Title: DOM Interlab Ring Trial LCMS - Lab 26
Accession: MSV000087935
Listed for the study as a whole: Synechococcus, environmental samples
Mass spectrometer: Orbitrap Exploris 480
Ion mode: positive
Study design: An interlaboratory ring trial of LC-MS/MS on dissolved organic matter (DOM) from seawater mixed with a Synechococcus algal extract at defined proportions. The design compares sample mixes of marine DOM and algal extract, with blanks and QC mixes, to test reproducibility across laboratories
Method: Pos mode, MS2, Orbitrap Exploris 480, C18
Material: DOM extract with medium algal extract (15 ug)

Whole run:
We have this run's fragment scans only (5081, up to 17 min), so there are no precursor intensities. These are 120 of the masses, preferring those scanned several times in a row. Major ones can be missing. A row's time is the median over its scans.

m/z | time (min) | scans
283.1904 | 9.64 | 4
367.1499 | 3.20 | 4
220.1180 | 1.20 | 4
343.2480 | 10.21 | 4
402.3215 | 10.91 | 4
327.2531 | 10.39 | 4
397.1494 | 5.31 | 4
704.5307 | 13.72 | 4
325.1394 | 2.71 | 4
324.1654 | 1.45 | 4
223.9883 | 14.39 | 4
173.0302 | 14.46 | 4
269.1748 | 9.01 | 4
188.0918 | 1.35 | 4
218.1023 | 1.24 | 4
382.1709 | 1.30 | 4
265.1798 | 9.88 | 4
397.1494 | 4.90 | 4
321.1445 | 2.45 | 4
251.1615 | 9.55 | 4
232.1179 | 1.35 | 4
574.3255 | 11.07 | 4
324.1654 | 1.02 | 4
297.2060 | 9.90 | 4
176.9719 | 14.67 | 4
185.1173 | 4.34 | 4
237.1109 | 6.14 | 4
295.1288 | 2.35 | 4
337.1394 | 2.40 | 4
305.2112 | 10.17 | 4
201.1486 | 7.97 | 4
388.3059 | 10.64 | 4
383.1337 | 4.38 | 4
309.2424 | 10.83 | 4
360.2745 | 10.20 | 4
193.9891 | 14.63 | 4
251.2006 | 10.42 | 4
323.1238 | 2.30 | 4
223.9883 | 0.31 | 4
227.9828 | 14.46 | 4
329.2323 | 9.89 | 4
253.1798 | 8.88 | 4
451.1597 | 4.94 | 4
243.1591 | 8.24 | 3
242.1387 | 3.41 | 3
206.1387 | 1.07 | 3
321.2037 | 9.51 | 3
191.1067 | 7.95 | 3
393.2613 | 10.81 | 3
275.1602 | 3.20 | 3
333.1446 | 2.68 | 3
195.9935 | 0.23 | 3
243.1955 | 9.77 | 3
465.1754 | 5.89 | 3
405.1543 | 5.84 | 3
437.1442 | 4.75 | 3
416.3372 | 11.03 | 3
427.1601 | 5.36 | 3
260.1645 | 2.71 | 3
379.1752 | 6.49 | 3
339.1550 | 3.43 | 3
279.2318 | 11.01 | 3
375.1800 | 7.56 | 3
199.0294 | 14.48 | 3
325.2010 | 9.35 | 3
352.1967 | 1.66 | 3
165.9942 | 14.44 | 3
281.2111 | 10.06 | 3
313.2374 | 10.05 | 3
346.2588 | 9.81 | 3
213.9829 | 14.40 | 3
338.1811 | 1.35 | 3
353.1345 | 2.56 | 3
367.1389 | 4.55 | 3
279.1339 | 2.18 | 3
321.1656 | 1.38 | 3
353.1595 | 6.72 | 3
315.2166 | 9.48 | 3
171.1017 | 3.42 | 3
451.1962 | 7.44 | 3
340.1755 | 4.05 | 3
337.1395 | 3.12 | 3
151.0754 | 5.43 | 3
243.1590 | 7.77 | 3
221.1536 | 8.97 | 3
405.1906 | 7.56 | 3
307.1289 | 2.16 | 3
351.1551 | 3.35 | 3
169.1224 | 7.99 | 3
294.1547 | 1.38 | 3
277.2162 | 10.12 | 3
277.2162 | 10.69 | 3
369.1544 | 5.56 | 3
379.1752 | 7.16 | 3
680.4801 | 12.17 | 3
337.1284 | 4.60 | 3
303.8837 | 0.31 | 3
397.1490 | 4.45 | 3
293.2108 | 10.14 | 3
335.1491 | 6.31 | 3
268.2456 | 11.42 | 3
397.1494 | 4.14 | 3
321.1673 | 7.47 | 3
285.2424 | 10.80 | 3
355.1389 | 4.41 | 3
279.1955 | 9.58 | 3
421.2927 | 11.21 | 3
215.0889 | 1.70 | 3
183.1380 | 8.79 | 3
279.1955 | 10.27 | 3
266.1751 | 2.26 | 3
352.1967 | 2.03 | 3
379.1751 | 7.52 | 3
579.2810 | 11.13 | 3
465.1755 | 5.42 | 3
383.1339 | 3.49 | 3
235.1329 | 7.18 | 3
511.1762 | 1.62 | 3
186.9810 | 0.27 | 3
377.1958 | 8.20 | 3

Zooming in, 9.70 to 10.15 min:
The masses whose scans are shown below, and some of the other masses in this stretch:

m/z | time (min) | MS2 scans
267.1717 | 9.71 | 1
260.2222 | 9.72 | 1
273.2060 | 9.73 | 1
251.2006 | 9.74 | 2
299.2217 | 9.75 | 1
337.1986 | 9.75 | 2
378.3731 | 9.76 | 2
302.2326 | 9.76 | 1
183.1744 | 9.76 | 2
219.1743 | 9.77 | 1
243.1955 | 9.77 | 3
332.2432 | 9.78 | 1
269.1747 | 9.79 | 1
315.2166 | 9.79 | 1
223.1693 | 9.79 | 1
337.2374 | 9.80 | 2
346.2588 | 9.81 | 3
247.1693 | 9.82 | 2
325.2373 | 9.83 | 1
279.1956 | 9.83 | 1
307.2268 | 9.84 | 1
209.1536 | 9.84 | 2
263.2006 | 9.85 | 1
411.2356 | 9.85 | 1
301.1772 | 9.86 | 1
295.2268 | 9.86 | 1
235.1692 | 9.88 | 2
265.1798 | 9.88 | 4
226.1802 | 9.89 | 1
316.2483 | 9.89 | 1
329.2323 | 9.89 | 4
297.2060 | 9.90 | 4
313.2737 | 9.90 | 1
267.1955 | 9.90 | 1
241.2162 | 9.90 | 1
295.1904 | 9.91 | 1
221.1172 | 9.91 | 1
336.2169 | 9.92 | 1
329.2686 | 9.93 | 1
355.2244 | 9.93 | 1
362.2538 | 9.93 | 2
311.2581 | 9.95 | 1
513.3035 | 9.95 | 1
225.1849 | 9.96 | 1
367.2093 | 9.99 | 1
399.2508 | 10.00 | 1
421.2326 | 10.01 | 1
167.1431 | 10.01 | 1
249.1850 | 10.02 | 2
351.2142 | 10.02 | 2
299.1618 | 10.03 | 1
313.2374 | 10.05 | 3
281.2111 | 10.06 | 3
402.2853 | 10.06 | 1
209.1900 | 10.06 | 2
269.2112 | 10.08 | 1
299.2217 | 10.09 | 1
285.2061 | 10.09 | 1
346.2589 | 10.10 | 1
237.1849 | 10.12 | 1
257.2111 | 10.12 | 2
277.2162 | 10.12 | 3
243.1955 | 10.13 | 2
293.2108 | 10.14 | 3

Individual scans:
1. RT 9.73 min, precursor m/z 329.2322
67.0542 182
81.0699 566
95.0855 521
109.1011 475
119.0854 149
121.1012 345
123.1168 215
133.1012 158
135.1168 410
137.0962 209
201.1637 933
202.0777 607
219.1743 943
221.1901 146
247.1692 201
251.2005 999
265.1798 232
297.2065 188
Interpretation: Ion C18H33O5+, likely [M+H]+ of C18H32O5; structure open. Confidence 0.90.
Peaks: 297.2065 C17H29O4+ | 265.1798 C16H25O3+ | 251.2005 C16H27O2+ | 247.1692 C16H23O2+ | 221.1901 C15H25O+ | 219.1743 C15H23O+ | 201.1637 C15H21+ | 137.0962 C9H13O+ | 135.1168 C10H15+ | 133.1012 C10H13+ | 123.1168 C9H15+ | 121.1012 C9H13+ | 119.0854 C9H11+ | 109.1011 C8H13+ | 95.0855 C7H11+ | 81.0699 C6H9+ | 67.0542 C5H7+

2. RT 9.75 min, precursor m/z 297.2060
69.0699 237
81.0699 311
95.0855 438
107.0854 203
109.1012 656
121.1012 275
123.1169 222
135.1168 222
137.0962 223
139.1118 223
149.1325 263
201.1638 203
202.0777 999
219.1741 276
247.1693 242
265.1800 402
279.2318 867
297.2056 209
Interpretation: Composition C17H29O4+; not identified further. Confidence 0.91.
Peaks: 297.2056 C17H29O4+ (precursor) | 265.1800 C16H25O3+ | 247.1693 C16H23O2+ | 219.1741 C15H23O+ | 201.1638 C15H21+ | 149.1325 C11H17+ | 139.1118 C9H15O+ | 137.0962 C9H13O+ | 135.1168 C10H15+ | 123.1169 C9H15+ | 121.1012 C9H13+ | 109.1012 C8H13+ | 107.0854 C8H11+ | 95.0855 C7H11+ | 81.0699 C6H9+ | 69.0699 C5H9+

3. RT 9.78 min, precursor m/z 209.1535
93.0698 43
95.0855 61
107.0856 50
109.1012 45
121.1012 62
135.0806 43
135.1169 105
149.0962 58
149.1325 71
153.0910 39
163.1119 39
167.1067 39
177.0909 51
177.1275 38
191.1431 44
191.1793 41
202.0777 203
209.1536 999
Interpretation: Ion C13H21O2+, likely [M+H]+ of C13H20O2; structure open. Confidence 0.88.
Peaks: 209.1536 C13H21O2+ (precursor) | 191.1431 C13H19O+ | 177.1275 C12H17O+ | 167.1067 C10H15O2+ | 163.1119 C11H15O+ | 153.0910 C9H13O2+ | 149.1325 C11H17+ | 149.0962 C10H13O+ | 135.1169 C10H15+ | 135.0806 C9H11O+ | 121.1012 C9H13+ | 109.1012 C8H13+ | 107.0856 C8H11+ | 95.0855 C7H11+ | 93.0698 C7H9+

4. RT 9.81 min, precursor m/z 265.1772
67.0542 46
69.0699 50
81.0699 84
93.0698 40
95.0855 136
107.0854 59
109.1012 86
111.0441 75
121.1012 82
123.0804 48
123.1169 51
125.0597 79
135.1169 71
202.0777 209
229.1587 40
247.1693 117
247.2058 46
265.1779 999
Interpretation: Ion C14H26NaO3+, likely [M+Na]+ of C14H26O3; structure open. Another ion of the same compound would help confirm this. Confidence 0.87.
Peaks: 265.1779 C14H26NaO3+ (precursor) | 135.1169 C10H15+ | 125.0597 C7H9O2+ | 123.1169 C9H15+ | 123.0804 C8H11O+ | 121.1012 C9H13+ | 111.0441 C6H7O2+ | 109.1012 C8H13+ | 107.0854 C8H11+ | 95.0855 C7H11+ | 93.0698 C7H9+ | 81.0699 C6H9+ | 69.0699 C5H9+ | 67.0542 C5H7+

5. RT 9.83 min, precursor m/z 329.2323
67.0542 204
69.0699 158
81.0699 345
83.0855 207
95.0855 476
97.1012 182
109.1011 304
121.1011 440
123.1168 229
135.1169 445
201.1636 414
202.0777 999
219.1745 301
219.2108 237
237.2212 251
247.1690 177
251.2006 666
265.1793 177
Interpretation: Ion C18H33O5+, likely [M+H]+ of C18H32O5; structure open. Confidence 0.86.
Peaks: 265.1793 C16H25O3+ | 251.2006 C16H27O2+ | 247.1690 C16H23O2+ | 237.2212 C16H29O+ | 219.2108 C16H27+ | 219.1745 C15H23O+ | 201.1636 C15H21+ | 135.1169 C10H15+ | 123.1168 C9H15+ | 121.1011 C9H13+ | 109.1011 C8H13+ | 97.1012 C7H13+ | 95.0855 C7H11+ | 83.0855 C6H11+ | 81.0699 C6H9+ | 69.0699 C5H9+ | 67.0542 C5H7+

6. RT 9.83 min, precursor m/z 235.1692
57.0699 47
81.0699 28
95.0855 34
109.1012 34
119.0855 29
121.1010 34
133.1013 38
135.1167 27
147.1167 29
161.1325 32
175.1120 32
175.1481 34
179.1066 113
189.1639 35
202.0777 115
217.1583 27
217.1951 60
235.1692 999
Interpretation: Ion C15H23O2+, likely [M+H]+ of C15H22O2; structure open. Confidence 0.90.
Ranked candidates for C15H22O2 [M+H]+: 3,5-Ditert-butyl-4-hydroxybenzaldehyde, CC(C)(C)c1cc(C=O)cc(C(C)(C)C)c1O 0.10 | 3,5-Di-tert-butylsalicylaldehyde, CC(C)(C)c1cc(C=O)c(O)c(C(C)(C)C)c1 0.10 | 3,5-Di-tert-butylbenzoic acid, CC(C)(C)c1cc(C(=O)O)cc(C(C)(C)C)c1 0.04 | other 0.76
Peaks: 235.1692 C15H23O2+ (precursor) | 217.1583 C15H21O+ | 189.1639 C14H21+ | 179.1066 C11H15O2+ | 175.1481 C13H19+ | 175.1120 C12H15O+ | 161.1325 C12H17+ | 147.1167 C11H15+ | 135.1167 C10H15+ | 133.1013 C10H13+ | 121.1010 C9H13+ | 119.0855 C9H11+ | 109.1012 C8H13+ | 95.0855 C7H11+ | 81.0699 C6H9+ | 57.0699 C4H9+

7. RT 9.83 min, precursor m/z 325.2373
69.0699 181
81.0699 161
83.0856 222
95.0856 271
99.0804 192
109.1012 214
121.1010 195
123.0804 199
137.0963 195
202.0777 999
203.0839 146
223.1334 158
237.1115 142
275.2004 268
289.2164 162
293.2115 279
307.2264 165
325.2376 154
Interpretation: Ion C19H33O4+, likely [M+H]+ of C19H32O4; structure open. Confidence 0.86.
Peaks: 325.2376 C19H33O4+ (precursor) | 307.2264 C19H31O3+ | 293.2115 C18H29O3+ | 289.2164 C19H29O2+ | 275.2004 C18H27O2+ | 223.1334 C13H19O3+ | 137.0963 C9H13O+ | 123.0804 C8H11O+ | 121.1010 C9H13+ | 109.1012 C8H13+ | 99.0804 C6H11O+ | 95.0856 C7H11+ | 83.0856 C6H11+ | 81.0699 C6H9+ | 69.0699 C5H9+

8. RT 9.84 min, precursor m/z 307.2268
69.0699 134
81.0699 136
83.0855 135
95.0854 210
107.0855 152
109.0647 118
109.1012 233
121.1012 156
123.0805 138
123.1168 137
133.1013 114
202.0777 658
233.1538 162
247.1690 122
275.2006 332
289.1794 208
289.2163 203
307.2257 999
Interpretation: Appears at about the same time as scan 7, and together they fit one molecule, C19H32O4, as [M+H]+ there and [M+H-H2O]+ here. That would make the ion C19H31O3+.
Peaks: 307.2257 C19H31O3+ (precursor) | 289.2163 C19H29O2+ | 275.2006 C18H27O2+ | 247.1690 C16H23O2+ | 233.1538 C15H21O2+ | 133.1013 C10H13+ | 123.1168 C9H15+ | 123.0805 C8H11O+ | 121.1012 C9H13+ | 109.1012 C8H13+ | 109.0647 C7H9O+ | 107.0855 C8H11+ | 95.0854 C7H11+ | 83.0855 C6H11+ | 81.0699 C6H9+ | 69.0699 C5H9+

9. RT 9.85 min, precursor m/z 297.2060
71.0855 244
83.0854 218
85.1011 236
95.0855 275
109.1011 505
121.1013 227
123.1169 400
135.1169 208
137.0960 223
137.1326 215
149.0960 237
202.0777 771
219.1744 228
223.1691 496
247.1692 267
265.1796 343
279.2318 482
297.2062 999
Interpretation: Ion C17H29O4+, likely [M+H]+ of C17H28O4; structure open. Confidence 0.75.
Peaks: 297.2062 C17H29O4+ (precursor) | 265.1796 C16H25O3+ | 247.1692 C16H23O2+ | 223.1691 C14H23O2+ | 219.1744 C15H23O+ | 149.0960 C10H13O+ | 137.1326 C10H17+ | 137.0960 C9H13O+ | 135.1169 C10H15+ | 123.1169 C9H15+ | 121.1013 C9H13+ | 109.1011 C8H13+ | 95.0855 C7H11+ | 85.1011 C6H13+ | 83.0854 C6H11+ | 71.0855 C5H11+

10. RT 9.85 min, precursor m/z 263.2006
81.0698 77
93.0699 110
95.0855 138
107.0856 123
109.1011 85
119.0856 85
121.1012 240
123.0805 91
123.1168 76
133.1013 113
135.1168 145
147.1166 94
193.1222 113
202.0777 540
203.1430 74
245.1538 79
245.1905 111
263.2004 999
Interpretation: Composition C17H27O2+; not identified further. Confidence 1.00.
Peaks: 263.2004 C17H27O2+ (precursor) | 245.1905 C17H25O+ | 203.1430 C14H19O+ | 193.1222 C12H17O2+ | 147.1166 C11H15+ | 135.1168 C10H15+ | 133.1013 C10H13+ | 123.1168 C9H15+ | 123.0805 C8H11O+ | 121.1012 C9H13+ | 119.0856 C9H11+ | 109.1011 C8H13+ | 107.0856 C8H11+ | 95.0855 C7H11+ | 93.0699 C7H9+ | 81.0698 C6H9+

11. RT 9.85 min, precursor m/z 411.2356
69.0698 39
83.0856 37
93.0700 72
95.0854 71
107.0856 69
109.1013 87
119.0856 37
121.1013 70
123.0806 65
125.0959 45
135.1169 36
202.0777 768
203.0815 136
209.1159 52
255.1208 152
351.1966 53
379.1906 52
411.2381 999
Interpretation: Candidate ion formulas, none certain: C26H35O2S+, score 0.55; C20H36NaO7+, score 0.17. Under C26H35O2S+: assigned product ions: 255.1208 C17H19S+, 135.1169 C10H15+, 125.0959 C8H13O+, 123.0806 C8H11O+, 121.1013 C9H13+, 119.0856 C9H11+, 109.1013 C8H13+, 107.0856 C8H11+, 95.0854 C7H11+, 93.0700 C7H9+, 83.0856 C6H11+, 69.0698 C5H9+.

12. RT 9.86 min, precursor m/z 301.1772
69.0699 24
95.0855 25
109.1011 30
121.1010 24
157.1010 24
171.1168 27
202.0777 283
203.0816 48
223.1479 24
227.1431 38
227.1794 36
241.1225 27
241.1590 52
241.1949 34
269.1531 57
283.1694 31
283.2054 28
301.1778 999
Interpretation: Composition C17H26NaO3+; not identified further. Another ion of the same compound would help confirm this.

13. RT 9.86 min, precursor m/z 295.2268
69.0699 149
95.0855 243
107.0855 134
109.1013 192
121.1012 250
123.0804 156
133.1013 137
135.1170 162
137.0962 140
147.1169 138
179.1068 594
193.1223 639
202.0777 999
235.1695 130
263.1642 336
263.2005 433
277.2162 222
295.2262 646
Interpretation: Composition C18H31O3+; not identified further. Confidence 1.00.
Peaks: 295.2262 C18H31O3+ (precursor) | 277.2162 C18H29O2+ | 263.2005 C17H27O2+ | 235.1695 C15H23O2+ | 193.1223 C12H17O2+ | 179.1068 C11H15O2+ | 147.1169 C11H15+ | 137.0962 C9H13O+ | 135.1170 C10H15+ | 133.1013 C10H13+ | 123.0804 C8H11O+ | 121.1012 C9H13+ | 109.1013 C8H13+ | 107.0855 C8H11+ | 95.0855 C7H11+ | 69.0699 C5H9+

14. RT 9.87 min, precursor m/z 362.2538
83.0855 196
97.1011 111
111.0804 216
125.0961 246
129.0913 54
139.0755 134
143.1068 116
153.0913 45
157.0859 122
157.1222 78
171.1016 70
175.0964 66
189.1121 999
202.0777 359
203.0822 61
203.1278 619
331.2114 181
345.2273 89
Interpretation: Ion C18H36NO6+, likely [M+NH4]+ of C18H32O6; structure open. Confidence 0.75.
Peaks: 345.2273 C18H33O6+ | 331.2114 C17H31O6+ | 203.1278 C10H19O4+ | 189.1121 C9H17O4+ | 175.0964 C8H15O4+ | 171.1016 C9H15O3+ | 157.1222 C9H17O2+ | 157.0859 C8H13O3+ | 153.0913 C9H13O2+ | 143.1068 C8H15O2+ | 139.0755 C8H11O2+ | 129.0913 C7H13O2+ | 125.0961 C8H13O+ | 111.0804 C7H11O+ | 97.1011 C7H13+ | 83.0855 C6H11+

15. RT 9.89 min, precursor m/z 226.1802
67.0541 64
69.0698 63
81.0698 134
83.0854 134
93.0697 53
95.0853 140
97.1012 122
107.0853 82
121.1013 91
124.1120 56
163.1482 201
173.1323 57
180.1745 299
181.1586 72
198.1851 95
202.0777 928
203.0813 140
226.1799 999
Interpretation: Composition C13H24NO2+; not identified further. Confidence 0.99.
Peaks: 226.1799 C13H24NO2+ (precursor) | 198.1851 C12H24NO+ | 181.1586 C12H21O+ | 180.1745 C12H22N+ | 173.1323 C13H17+ | 163.1482 C12H19+ | 124.1120 C8H14N+ | 121.1013 C9H13+ | 107.0853 C8H11+ | 97.1012 C7H13+ | 95.0853 C7H11+ | 93.0697 C7H9+ | 83.0854 C6H11+ | 81.0698 C6H9+ | 69.0698 C5H9+ | 67.0541 C5H7+

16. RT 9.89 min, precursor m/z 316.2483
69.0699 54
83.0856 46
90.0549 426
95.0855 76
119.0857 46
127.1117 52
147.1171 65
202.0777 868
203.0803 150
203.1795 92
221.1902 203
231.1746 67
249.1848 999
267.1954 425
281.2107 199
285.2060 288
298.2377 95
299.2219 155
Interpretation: Composition C17H34NO4+; not identified further. Confidence 1.00.
Peaks: 299.2219 C17H31O4+ | 298.2377 C17H32NO3+ | 285.2060 C16H29O4+ | 281.2107 C17H29O3+ | 267.1954 C16H27O3+ | 249.1848 C16H25O2+ | 231.1746 C16H23O+ | 221.1902 C15H25O+ | 203.1795 C15H23+ | 147.1171 C11H15+ | 127.1117 C8H15O+ | 119.0857 C9H11+ | 95.0855 C7H11+ | 83.0856 C6H11+ | 69.0699 C5H9+

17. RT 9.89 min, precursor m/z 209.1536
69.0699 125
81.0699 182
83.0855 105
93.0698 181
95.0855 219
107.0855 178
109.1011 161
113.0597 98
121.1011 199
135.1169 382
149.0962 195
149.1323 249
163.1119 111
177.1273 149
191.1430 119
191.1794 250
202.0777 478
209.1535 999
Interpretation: Ion C13H21O2+, likely [M+H]+ of C13H20O2; structure open. Confidence 0.88.
Peaks: 209.1535 C13H21O2+ (precursor) | 191.1430 C13H19O+ | 177.1273 C12H17O+ | 163.1119 C11H15O+ | 149.1323 C11H17+ | 149.0962 C10H13O+ | 135.1169 C10H15+ | 121.1011 C9H13+ | 113.0597 C6H9O2+ | 109.1011 C8H13+ | 107.0855 C8H11+ | 95.0855 C7H11+ | 93.0698 C7H9+ | 83.0855 C6H11+ | 81.0699 C6H9+ | 69.0699 C5H9+

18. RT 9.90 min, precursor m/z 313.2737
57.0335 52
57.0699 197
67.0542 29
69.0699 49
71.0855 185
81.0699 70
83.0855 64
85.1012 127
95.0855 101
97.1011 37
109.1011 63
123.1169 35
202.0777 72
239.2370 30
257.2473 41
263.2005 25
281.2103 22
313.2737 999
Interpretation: Likely the lipid MG 16:0 (C19H38O4, [M+H-H2O]+). Confidence 0.82.
Peaks: 313.2737 C19H37O3+ (precursor) | 257.2473 C16H33O2+ | 239.2370 C16H31O+ | 123.1169 C9H15+ | 109.1011 C8H13+ | 97.1011 C7H13+ | 95.0855 C7H11+ | 85.1012 C6H13+ | 83.0855 C6H11+ | 81.0699 C6H9+ | 71.0855 C5H11+ | 69.0699 C5H9+ | 67.0542 C5H7+ | 57.0699 C4H9+ | 57.0335 C3H5O+

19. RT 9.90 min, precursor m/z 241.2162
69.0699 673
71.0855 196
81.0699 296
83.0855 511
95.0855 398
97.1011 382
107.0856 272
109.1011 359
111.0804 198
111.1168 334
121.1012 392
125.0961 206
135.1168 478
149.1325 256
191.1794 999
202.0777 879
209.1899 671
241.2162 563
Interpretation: Ion C15H29O2+, likely [M+H]+ of C15H28O2; structure open. Confidence 0.75.
Peaks: 241.2162 C15H29O2+ (precursor) | 209.1899 C14H25O+ | 191.1794 C14H23+ | 125.0961 C8H13O+ | 121.1012 C9H13+ | 111.1168 C8H15+ | 111.0804 C7H11O+ | 109.1011 C8H13+ | 107.0856 C8H11+ | 97.1011 C7H13+ | 95.0855 C7H11+ | 83.0855 C6H11+ | 81.0699 C6H9+ | 71.0855 C5H11+ | 69.0699 C5H9+

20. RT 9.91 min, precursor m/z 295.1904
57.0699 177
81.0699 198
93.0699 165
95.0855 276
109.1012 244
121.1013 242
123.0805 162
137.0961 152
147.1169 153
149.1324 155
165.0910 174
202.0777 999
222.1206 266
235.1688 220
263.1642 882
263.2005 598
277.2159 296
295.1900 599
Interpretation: Ion C17H27O4+, likely [M+H]+ of C17H26O4; structure open. Confidence 0.83.
Peaks: 295.1900 C17H27O4+ (precursor) | 263.1642 C16H23O3+ | 235.1688 C15H23O2+ | 165.0910 C10H13O2+ | 149.1324 C11H17+ | 147.1169 C11H15+ | 137.0961 C9H13O+ | 123.0805 C8H11O+ | 121.1013 C9H13+ | 109.1012 C8H13+ | 95.0855 C7H11+ | 93.0699 C7H9+ | 81.0699 C6H9+ | 57.0699 C4H9+

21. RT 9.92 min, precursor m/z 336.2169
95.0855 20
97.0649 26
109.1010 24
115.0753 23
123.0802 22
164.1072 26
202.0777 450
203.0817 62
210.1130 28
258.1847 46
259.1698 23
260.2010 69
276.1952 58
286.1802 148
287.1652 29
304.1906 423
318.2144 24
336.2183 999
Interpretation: Tentative composition C19H30NO4+. Confidence 0.57.
Peaks: 336.2183 C19H30NO4+ (precursor) | 304.1906 C18H26NO3+ | 286.1802 C18H24NO2+ | 276.1952 C17H26NO2+ | 260.2010 C17H26NO+ | 259.1698 C17H23O2+ | 258.1847 C17H24NO+ | 210.1130 C11H16NO3+ | 164.1072 C10H14NO+ | 123.0802 C8H11O+ | 115.0753 C6H11O2+ | 109.1010 C8H13+ | 97.0649 C6H9O+ | 95.0855 C7H11+

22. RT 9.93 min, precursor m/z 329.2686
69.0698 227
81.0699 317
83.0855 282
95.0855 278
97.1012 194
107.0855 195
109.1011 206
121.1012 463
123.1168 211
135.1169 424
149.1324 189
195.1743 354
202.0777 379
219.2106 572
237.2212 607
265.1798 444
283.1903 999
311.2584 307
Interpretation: Composition C19H37O4+; not identified further. Confidence 1.00.
Peaks: 311.2584 C19H35O3+ | 237.2212 C16H29O+ | 219.2106 C16H27+ | 195.1743 C13H23O+ | 149.1324 C11H17+ | 135.1169 C10H15+ | 123.1168 C9H15+ | 121.1012 C9H13+ | 109.1011 C8H13+ | 107.0855 C8H11+ | 97.1012 C7H13+ | 95.0855 C7H11+ | 83.0855 C6H11+ | 81.0699 C6H9+ | 69.0698 C5H9+

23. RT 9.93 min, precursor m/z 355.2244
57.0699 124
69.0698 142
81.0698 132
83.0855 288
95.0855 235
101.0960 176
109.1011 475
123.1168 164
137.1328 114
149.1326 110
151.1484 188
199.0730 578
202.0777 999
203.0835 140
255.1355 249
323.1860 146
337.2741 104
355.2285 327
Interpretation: Tentative composition C16H36O6P+. This spectrum alone may not be enough to confirm it. Confidence 0.59.
Peaks: 355.2285 C16H36O6P+ (precursor) | 255.1355 C10H24O5P+ | 199.0730 C6H16O5P+ | 151.1484 C11H19+ | 149.1326 C11H17+ | 137.1328 C10H17+ | 123.1168 C9H15+ | 109.1011 C8H13+ | 101.0960 C6H13O+ | 95.0855 C7H11+ | 83.0855 C6H11+ | 81.0698 C6H9+ | 69.0698 C5H9+ | 57.0699 C4H9+

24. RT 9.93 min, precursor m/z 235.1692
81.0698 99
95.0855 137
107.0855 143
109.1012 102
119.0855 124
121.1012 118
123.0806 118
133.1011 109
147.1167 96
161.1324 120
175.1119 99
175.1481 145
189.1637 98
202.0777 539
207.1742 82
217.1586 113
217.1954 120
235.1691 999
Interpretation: Ion C15H23O2+, likely [M+H]+ of C15H22O2; structure open. Confidence 1.00.
Ranked candidates for C15H22O2 [M+H]+: Valerenic acid, CC(=CC1CCC(C)C2CCC(C)=C12)C(=O)O 0.16 | CC1CCC2C(C(=O)O)=CC3CC(C)(C)CC132 0.04 | other 0.80
Peaks: 235.1691 C15H23O2+ (precursor) | 217.1586 C15H21O+ | 207.1742 C14H23O+ | 189.1637 C14H21+ | 175.1481 C13H19+ | 175.1119 C12H15O+ | 161.1324 C12H17+ | 147.1167 C11H15+ | 133.1011 C10H13+ | 123.0806 C8H11O+ | 121.1012 C9H13+ | 119.0855 C9H11+ | 109.1012 C8H13+ | 107.0855 C8H11+ | 95.0855 C7H11+ | 81.0698 C6H9+

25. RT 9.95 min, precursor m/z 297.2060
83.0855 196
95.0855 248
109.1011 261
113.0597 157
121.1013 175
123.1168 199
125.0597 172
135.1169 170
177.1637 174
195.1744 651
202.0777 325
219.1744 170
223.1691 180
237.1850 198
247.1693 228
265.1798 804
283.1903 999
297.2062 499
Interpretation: Tentative composition C17H29O4+. Confidence 0.80.
Peaks: 297.2062 C17H29O4+ (precursor) | 283.1903 C16H27O4+ | 265.1798 C16H25O3+ | 247.1693 C16H23O2+ | 237.1850 C15H25O2+ | 223.1691 C14H23O2+ | 219.1744 C15H23O+ | 195.1744 C13H23O+ | 177.1637 C13H21+ | 135.1169 C10H15+ | 125.0597 C7H9O2+ | 123.1168 C9H15+ | 121.1013 C9H13+ | 113.0597 C6H9O2+ | 109.1011 C8H13+ | 95.0855 C7H11+ | 83.0855 C6H11+

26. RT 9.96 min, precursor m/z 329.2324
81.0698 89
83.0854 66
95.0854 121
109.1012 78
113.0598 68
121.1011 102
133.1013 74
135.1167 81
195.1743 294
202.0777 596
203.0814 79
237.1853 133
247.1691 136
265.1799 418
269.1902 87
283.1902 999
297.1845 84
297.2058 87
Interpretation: Ion C18H33O5+, likely [M+H]+ of C18H32O5; structure open. A better scan would help confirm this. Confidence 0.83.
Peaks: 297.2058 C17H29O4+ | 283.1902 C16H27O4+ | 265.1799 C16H25O3+ | 247.1691 C16H23O2+ | 237.1853 C15H25O2+ | 195.1743 C13H23O+ | 135.1167 C10H15+ | 133.1013 C10H13+ | 121.1011 C9H13+ | 113.0598 C6H9O2+ | 109.1012 C8H13+ | 95.0854 C7H11+ | 83.0854 C6H11+ | 81.0698 C6H9+

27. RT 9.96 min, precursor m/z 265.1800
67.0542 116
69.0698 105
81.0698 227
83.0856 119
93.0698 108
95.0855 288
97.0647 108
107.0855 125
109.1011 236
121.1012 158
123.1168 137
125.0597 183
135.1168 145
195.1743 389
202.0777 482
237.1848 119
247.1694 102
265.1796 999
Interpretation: Composition C16H25O3+; not identified further. Confidence 0.96.
Peaks: 265.1796 C16H25O3+ (precursor) | 247.1694 C16H23O2+ | 237.1848 C15H25O2+ | 195.1743 C13H23O+ | 135.1168 C10H15+ | 125.0597 C7H9O2+ | 123.1168 C9H15+ | 121.1012 C9H13+ | 109.1011 C8H13+ | 107.0855 C8H11+ | 97.0647 C6H9O+ | 95.0855 C7H11+ | 93.0698 C7H9+ | 83.0856 C6H11+ | 81.0698 C6H9+ | 69.0698 C5H9+ | 67.0542 C5H7+

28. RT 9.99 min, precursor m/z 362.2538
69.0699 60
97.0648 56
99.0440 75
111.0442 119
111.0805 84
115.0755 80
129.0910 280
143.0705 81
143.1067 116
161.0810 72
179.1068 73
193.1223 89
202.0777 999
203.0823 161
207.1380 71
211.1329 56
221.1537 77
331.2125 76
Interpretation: Composition C18H36NO6+; not identified further. A better scan would help confirm this.

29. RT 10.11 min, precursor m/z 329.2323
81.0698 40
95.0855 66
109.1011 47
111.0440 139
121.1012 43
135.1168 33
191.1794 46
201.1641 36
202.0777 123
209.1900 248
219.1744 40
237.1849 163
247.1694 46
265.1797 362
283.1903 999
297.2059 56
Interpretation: Ion C18H33O5+, likely [M+H]+ of C18H32O5; structure open. Confidence 0.87.
Peaks: 297.2059 C17H29O4+ | 283.1903 C16H27O4+ | 265.1797 C16H25O3+ | 247.1694 C16H23O2+ | 237.1849 C15H25O2+ | 219.1744 C15H23O+ | 209.1900 C14H25O+ | 191.1794 C14H23+ | 121.1012 C9H13+ | 111.0440 C6H7O2+ | 109.1011 C8H13+ | 95.0855 C7H11+ | 81.0698 C6H9+

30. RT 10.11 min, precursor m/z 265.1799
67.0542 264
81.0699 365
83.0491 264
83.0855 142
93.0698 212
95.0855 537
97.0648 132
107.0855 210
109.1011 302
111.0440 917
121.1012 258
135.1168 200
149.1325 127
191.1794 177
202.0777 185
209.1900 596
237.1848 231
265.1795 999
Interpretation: Composition C16H25O3+; not identified further. Confidence 0.99.
Peaks: 265.1795 C16H25O3+ (precursor) | 237.1848 C15H25O2+ | 209.1900 C14H25O+ | 191.1794 C14H23+ | 149.1325 C11H17+ | 135.1168 C10H15+ | 121.1012 C9H13+ | 111.0440 C6H7O2+ | 109.1011 C8H13+ | 107.0855 C8H11+ | 97.0648 C6H9O+ | 95.0855 C7H11+ | 93.0698 C7H9+ | 83.0855 C6H11+ | 83.0491 C5H7O+ | 81.0699 C6H9+ | 67.0542 C5H7+

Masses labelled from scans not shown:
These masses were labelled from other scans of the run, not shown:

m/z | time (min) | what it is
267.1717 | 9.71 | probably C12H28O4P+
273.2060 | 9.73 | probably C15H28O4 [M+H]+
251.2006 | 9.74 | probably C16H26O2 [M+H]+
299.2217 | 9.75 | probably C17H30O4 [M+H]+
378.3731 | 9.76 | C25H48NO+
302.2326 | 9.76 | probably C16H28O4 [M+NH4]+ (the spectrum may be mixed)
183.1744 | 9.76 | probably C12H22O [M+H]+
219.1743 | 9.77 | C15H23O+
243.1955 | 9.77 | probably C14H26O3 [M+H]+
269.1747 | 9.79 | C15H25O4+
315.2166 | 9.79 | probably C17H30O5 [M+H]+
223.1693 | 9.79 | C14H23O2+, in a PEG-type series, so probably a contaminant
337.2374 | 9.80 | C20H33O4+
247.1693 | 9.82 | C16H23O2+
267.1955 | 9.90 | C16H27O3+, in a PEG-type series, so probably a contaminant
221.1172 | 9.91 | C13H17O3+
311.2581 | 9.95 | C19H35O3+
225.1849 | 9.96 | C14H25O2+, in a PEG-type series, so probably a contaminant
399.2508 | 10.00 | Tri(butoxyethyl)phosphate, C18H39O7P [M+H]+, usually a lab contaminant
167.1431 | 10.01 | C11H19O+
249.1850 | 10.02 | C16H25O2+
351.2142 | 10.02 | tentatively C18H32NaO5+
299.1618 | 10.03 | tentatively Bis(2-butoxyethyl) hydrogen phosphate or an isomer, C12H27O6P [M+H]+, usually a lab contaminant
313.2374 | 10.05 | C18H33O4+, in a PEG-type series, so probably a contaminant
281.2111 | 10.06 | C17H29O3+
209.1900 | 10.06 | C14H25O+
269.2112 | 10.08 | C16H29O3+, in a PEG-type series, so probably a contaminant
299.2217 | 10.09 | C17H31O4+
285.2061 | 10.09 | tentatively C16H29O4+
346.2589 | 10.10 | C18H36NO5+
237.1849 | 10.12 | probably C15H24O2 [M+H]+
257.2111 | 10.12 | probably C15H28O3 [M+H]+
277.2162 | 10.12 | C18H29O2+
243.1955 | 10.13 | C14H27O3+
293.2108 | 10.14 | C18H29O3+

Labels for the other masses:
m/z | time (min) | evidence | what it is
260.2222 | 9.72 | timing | probably [M+NH4]+ of the molecule that gives 243.1955 (C14H26O3)
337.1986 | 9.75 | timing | probably [M+Na]+ of the molecule that gives 315.2166 (C17H30O5)
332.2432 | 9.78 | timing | probably [M+NH4]+ of the molecule that gives 315.2166 (C17H30O5)
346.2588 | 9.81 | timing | probably [M+NH4]+ of the molecule that gives 329.2323 (C18H32O5)
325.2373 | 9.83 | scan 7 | probably C19H32O4 [M+H]+
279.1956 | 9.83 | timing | probably [M+H-H2O]+ of the molecule that gives 297.2060 (C17H28O4)
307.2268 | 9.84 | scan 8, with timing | probably [M+H-H2O]+ of the molecule that gives 325.2373 (C19H32O4)
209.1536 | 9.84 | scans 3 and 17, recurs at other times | probably C13H20O2 [M+H]+ (perhaps background, or a peak's tail)
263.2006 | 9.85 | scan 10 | C17H27O2+
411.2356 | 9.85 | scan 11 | unlabelled
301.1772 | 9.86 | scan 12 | probably C17H26NaO3+
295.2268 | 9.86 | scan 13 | C18H31O3+
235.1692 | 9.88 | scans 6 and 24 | probably C15H22O2 [M+H]+
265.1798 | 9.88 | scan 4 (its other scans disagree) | probably C14H26O3 [M+Na]+
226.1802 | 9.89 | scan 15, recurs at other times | C13H24NO2+ (perhaps background, or a peak's tail)
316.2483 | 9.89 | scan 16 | C17H34NO4+
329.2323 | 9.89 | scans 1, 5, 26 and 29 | probably C18H32O5 [M+H]+
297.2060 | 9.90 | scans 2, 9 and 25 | probably C17H28O4 [M+H]+
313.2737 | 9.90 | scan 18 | likely MG 16:0, C19H38O4 [M+H-H2O]+
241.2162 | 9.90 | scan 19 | probably C15H28O2 [M+H]+
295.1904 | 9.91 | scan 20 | probably C17H26O4 [M+H]+
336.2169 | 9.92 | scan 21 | tentatively C19H30NO4+
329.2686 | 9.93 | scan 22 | C19H37O4+
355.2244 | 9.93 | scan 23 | tentatively C16H36O6P+
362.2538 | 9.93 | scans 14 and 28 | probably C18H32O6 [M+NH4]+
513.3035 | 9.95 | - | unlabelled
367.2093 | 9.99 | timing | probably [M+Na]+ of the molecule that gives 362.2538 (C18H32O6)
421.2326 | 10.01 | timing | probably [M+Na]+ of the molecule that gives 399.2508 (Tri(butoxyethyl)phosphate), usually a lab contaminant
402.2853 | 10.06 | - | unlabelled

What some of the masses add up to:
- At 9.77 min, 2 masses probably come from one molecule, C14H26O3: 243.1955 [M+H]+ and 260.2222 [M+NH4]+.
- At 9.79 min, 3 masses probably come from one molecule, C17H30O5: 315.2166 [M+H]+, 337.1986 [M+Na]+ and 332.2432 [M+NH4]+.
- At 9.83 min, 2 masses probably come from one molecule, C19H32O4: 325.2373 [M+H]+ and 307.2268 [M+H-H2O]+.
- At 9.89 min, 2 masses probably come from one molecule, C18H32O5: 329.2323 [M+H]+ and 346.2588 [M+NH4]+.
- At 9.90 min, 2 masses probably come from one molecule, C17H28O4: 297.2060 [M+H]+ and 279.1956 [M+H-H2O]+.
- At 9.93 min, 2 masses probably come from one molecule, C18H32O6: 362.2538 [M+NH4]+ and 367.2093 [M+Na]+.
- At 10.00 min, 2 masses probably come from one molecule, Tri(butoxyethyl)phosphate (C18H39O7P), usually a lab contaminant: 399.2508 [M+H]+ and 421.2326 [M+Na]+.